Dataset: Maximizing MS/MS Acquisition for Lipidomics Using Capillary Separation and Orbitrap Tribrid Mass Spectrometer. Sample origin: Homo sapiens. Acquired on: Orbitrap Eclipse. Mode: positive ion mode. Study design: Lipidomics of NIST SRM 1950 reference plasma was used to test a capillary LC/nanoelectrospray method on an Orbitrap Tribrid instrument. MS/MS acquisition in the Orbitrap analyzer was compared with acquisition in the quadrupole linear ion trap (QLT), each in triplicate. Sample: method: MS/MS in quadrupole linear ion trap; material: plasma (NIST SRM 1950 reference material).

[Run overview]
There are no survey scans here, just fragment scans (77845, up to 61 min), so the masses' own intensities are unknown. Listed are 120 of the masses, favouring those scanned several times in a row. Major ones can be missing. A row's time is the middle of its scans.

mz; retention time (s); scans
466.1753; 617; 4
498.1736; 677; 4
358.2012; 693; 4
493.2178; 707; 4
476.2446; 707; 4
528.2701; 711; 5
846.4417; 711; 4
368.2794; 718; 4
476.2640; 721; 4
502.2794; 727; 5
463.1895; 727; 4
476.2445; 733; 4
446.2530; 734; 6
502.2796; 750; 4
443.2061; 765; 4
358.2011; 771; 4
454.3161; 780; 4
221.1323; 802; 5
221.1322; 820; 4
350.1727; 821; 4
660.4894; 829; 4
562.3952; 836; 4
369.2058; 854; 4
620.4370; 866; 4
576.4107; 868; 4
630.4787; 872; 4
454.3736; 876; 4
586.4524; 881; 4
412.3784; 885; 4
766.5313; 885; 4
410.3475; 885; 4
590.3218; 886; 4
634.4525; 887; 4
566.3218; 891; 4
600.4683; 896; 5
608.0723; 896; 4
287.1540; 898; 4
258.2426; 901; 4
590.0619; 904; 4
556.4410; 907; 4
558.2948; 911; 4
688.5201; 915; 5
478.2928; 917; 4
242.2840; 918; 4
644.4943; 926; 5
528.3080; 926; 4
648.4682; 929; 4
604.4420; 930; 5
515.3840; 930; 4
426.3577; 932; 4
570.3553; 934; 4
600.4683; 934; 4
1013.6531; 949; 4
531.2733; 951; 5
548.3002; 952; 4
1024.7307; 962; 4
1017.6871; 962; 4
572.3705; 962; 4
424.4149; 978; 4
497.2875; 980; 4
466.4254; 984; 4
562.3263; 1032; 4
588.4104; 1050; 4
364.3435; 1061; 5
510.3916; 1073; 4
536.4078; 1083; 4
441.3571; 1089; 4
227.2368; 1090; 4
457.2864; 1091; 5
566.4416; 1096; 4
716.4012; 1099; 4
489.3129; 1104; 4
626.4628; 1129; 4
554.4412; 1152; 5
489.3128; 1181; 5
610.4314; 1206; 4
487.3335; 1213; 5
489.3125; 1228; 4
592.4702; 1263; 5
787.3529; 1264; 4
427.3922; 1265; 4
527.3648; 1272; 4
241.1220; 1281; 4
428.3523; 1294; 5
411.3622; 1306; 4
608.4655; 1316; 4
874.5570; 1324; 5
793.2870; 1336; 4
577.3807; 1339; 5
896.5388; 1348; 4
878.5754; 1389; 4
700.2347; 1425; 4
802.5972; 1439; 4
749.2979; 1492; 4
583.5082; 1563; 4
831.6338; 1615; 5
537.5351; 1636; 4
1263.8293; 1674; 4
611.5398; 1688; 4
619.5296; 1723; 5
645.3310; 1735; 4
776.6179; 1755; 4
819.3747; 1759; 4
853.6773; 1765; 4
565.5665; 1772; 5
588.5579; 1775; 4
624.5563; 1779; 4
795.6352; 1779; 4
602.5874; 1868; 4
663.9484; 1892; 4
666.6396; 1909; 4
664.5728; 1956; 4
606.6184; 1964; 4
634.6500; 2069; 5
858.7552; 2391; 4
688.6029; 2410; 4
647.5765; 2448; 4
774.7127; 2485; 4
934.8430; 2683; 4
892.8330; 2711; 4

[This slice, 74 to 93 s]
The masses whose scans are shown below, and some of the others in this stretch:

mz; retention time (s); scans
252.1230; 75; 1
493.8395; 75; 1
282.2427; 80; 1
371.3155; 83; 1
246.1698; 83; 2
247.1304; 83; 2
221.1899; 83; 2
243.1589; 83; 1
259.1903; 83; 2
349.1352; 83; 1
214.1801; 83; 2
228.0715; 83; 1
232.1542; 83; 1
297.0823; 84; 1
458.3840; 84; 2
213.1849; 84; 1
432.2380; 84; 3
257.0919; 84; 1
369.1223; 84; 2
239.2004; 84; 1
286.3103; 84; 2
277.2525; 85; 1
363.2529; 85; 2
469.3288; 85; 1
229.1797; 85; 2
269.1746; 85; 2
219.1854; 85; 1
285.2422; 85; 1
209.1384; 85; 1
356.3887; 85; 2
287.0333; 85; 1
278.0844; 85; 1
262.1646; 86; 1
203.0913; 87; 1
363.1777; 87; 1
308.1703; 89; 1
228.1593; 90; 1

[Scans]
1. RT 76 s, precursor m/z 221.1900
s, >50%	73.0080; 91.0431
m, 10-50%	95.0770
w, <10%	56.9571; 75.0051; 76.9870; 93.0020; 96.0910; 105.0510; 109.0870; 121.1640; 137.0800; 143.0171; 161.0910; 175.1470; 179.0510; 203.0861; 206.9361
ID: Likely siloxane background ion. This scan alone may not settle the call.

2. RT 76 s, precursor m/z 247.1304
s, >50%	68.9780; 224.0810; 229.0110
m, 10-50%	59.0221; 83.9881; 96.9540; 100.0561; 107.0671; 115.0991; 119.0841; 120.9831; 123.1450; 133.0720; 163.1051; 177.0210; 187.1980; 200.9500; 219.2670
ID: No confident match or formula.

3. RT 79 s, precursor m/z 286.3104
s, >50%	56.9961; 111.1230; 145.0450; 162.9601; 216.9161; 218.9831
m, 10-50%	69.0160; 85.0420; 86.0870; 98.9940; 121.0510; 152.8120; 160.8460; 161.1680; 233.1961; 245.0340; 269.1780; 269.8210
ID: Tentative composition C18H40NO+. Some main peaks are unassigned, so the spectrum may be mixed.

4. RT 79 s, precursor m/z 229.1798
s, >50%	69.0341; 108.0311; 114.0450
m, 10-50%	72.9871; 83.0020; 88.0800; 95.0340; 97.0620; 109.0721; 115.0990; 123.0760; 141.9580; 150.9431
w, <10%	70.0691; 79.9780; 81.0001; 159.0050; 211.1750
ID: Tentative composition C13H25O3+.

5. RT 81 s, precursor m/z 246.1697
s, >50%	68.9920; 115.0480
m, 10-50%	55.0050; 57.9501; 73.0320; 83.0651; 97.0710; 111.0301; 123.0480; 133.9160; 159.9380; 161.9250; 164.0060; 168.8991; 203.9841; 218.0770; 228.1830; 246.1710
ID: Tentative composition C12H24NO4+. This scan alone may not settle the call. Some main peaks are unassigned, so the spectrum may be mixed.

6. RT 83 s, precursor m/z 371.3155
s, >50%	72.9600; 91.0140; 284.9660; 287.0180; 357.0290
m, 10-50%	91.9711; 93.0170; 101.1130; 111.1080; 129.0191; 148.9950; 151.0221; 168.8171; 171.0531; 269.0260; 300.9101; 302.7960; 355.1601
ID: Tentative composition C22H43O4+. This scan alone may not settle the call. Some main peaks are unassigned, so the spectrum may be mixed.

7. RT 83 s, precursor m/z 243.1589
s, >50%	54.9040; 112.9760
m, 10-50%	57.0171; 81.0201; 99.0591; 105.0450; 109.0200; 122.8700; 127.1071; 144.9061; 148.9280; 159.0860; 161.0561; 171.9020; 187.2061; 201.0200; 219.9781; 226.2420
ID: No confident match or formula.

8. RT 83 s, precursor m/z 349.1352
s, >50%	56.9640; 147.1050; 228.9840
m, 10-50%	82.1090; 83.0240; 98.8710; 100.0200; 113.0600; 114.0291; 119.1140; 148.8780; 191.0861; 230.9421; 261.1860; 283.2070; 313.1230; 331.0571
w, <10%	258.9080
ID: Unassigned.

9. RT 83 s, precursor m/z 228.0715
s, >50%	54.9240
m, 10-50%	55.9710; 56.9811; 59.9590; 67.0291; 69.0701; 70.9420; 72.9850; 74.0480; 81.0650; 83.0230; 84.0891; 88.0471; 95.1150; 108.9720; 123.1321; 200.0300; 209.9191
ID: No confident match or formula.

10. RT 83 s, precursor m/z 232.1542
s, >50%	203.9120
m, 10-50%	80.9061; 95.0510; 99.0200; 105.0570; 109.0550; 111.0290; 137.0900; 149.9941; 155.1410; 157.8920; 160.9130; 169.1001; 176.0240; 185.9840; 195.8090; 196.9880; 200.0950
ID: Tentative composition C11H22NO4+. Some main peaks are unassigned, so the spectrum may be mixed.

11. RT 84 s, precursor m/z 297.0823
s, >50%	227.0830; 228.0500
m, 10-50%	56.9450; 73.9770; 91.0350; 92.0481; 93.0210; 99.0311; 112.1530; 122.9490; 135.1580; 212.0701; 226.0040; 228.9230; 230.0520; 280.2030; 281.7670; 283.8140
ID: No confident match or formula.

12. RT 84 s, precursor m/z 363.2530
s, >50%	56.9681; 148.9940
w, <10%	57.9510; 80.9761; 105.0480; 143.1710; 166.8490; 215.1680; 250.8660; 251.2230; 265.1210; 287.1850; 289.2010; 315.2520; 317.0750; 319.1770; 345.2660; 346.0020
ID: Tentative composition C22H35O4+. Some main peaks are unassigned, so the spectrum may be mixed.

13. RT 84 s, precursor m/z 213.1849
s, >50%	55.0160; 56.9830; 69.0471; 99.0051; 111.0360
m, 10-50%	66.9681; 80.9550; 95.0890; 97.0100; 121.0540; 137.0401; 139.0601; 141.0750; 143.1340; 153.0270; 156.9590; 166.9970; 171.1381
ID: Tentative composition C13H25O2+. Some main peaks are unassigned, so the spectrum may be mixed.

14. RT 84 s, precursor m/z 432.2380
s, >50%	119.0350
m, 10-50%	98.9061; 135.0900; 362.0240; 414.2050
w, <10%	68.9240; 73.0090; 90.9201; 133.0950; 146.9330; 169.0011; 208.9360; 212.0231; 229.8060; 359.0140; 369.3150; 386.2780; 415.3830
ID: Tentative composition C24H34NO6+. This ion alone may not settle the call.

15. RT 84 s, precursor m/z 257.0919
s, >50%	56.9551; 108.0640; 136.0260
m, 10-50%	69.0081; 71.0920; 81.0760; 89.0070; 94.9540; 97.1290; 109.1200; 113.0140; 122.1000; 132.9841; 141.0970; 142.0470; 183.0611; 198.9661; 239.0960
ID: Unknown.

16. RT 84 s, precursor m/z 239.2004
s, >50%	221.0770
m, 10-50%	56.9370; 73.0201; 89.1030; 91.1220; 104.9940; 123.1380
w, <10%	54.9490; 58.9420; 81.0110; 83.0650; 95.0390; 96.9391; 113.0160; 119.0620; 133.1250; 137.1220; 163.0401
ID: Tentative composition C15H27O2+. This ion alone may not settle the call. Some main peaks are unassigned, so the spectrum may be mixed.

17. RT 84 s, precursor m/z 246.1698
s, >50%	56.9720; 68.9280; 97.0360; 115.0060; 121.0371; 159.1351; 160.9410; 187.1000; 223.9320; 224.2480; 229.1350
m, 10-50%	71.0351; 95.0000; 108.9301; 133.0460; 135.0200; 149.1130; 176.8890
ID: Tentative composition C12H24NO4+. Some main peaks are unassigned, so the spectrum may be mixed.

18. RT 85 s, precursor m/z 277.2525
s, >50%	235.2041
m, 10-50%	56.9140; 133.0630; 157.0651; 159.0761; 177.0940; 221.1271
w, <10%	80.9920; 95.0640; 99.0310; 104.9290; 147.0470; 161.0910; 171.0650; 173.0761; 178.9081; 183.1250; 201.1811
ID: Tentative composition C19H33O+.

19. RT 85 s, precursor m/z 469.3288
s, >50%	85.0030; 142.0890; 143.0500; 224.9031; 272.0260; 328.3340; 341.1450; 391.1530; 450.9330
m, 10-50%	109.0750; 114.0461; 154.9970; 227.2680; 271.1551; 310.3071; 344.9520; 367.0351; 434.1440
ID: Tentative composition C28H46NaO4+. This ion alone may not settle the call.

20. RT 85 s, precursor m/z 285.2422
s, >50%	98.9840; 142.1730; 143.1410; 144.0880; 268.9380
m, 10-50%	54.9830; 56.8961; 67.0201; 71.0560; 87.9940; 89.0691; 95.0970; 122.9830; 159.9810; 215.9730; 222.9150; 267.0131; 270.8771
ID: Tentative composition C17H33O3+. This scan alone may not settle the call. Some main peaks are unassigned, so the spectrum may be mixed.

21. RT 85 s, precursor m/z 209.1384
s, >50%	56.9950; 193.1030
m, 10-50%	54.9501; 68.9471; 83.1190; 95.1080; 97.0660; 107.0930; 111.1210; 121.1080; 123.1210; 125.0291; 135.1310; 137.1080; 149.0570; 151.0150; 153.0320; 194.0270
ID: Tentative composition C9H21O5+.

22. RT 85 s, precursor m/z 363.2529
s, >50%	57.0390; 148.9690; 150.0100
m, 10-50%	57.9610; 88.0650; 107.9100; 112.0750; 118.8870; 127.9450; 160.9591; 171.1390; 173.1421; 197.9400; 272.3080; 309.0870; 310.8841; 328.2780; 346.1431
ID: Tentative composition C22H35O4+. Some main peaks are unassigned, so the spectrum may be mixed.

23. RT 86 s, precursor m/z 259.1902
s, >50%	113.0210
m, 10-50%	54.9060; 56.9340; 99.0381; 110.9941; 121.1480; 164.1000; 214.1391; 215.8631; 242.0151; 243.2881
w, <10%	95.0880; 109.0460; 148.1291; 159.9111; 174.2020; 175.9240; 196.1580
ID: No annotation.

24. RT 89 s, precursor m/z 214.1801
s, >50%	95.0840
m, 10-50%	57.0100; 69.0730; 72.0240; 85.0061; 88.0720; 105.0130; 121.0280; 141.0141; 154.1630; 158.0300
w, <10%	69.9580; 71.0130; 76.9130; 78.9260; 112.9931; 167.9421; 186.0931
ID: Tentative composition C12H24NO2+. Some main peaks are unassigned, so the spectrum may be mixed.

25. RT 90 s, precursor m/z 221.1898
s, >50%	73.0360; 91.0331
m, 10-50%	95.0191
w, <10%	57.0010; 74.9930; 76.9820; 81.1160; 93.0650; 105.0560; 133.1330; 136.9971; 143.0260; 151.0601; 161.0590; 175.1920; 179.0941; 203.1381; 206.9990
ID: Tentative composition C15H25O+. This scan alone may not settle the call. Some main peaks are unassigned, so the spectrum may be mixed.

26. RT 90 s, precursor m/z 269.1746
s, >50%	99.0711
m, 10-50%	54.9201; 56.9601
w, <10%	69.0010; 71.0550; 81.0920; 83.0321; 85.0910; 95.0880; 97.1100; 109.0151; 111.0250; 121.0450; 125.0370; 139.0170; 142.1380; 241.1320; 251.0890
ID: Ion formula C15H25O4+; adduct and structure open. This scan alone may not settle the call. Some main peaks are unassigned, so the spectrum may be mixed.

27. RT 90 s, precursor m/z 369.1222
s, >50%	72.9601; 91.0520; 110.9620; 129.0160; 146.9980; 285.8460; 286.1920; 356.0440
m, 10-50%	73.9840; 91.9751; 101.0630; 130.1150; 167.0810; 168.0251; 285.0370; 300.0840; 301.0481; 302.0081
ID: No annotation.

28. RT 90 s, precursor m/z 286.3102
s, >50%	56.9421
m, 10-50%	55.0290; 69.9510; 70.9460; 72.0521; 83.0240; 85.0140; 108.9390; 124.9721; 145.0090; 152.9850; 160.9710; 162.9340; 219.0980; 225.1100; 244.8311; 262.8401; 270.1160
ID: Tentative composition C18H40NO+. Some main peaks are unassigned, so the spectrum may be mixed.

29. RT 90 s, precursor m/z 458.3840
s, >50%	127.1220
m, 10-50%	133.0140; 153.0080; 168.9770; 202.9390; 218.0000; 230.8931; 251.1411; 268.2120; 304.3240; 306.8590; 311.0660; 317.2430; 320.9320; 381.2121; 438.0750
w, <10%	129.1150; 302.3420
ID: Unassigned.

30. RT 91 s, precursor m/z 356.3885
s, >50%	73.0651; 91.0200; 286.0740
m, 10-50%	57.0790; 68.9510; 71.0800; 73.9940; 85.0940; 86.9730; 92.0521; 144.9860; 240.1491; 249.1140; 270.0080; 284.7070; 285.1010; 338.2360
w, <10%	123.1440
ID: Tentative composition C23H50NO+. Some main peaks are unassigned, so the spectrum may be mixed.

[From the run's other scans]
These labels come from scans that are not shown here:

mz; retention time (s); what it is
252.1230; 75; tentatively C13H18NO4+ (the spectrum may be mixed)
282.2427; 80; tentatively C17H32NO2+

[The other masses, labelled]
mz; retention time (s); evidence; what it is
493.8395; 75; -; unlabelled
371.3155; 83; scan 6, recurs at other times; tentatively C22H43O4+ (the spectrum may be mixed) (perhaps background, or a peak's tail)
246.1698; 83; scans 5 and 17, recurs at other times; tentatively C12H24NO4+ (the spectrum may be mixed) (perhaps background, or a peak's tail)
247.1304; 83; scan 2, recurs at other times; unlabelled (perhaps background, or a peak's tail)
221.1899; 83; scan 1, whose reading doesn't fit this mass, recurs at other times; unlabelled (perhaps background, or a peak's tail)
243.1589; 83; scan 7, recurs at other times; unlabelled (perhaps background, or a peak's tail)
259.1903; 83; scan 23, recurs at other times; unlabelled (perhaps background, or a peak's tail)
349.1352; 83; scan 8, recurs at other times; unlabelled (perhaps background, or a peak's tail)
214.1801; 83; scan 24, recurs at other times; tentatively C12H24NO2+ (the spectrum may be mixed) (perhaps background, or a peak's tail)
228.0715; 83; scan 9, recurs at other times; unlabelled (perhaps background, or a peak's tail)
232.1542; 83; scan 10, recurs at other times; tentatively C11H22NO4+ (the spectrum may be mixed) (perhaps background, or a peak's tail)
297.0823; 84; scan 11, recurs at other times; unlabelled (perhaps background, or a peak's tail)
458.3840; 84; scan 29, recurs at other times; unlabelled (perhaps background, or a peak's tail)
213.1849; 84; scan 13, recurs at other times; tentatively C13H25O2+ (the spectrum may be mixed) (perhaps background, or a peak's tail)
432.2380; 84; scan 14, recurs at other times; tentatively C24H34NO6+ (perhaps background, or a peak's tail)
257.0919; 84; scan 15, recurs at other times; unlabelled (perhaps background, or a peak's tail)
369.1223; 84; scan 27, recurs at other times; unlabelled (perhaps background, or a peak's tail)
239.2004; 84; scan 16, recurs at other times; tentatively C15H27O2+ (the spectrum may be mixed) (perhaps background, or a peak's tail)
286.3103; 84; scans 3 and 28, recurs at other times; tentatively C18H40NO+ (the spectrum may be mixed) (perhaps background, or a peak's tail)
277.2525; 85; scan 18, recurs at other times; tentatively C19H33O+ (perhaps background, or a peak's tail)
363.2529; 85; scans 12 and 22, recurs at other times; tentatively C22H35O4+ (the spectrum may be mixed) (perhaps background, or a peak's tail)
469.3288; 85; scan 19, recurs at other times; tentatively C28H46NaO4+ (perhaps background, or a peak's tail)
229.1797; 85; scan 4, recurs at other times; tentatively C13H25O3+ (perhaps background, or a peak's tail)
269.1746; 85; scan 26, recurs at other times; probably C15H25O4+ (the spectrum may be mixed) (perhaps background, or a peak's tail)
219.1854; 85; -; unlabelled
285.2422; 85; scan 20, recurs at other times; tentatively C17H33O3+ (the spectrum may be mixed) (perhaps background, or a peak's tail)
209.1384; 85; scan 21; tentatively C9H21O5+
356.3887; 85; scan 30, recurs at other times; tentatively C23H50NO+ (the spectrum may be mixed) (perhaps background, or a peak's tail)
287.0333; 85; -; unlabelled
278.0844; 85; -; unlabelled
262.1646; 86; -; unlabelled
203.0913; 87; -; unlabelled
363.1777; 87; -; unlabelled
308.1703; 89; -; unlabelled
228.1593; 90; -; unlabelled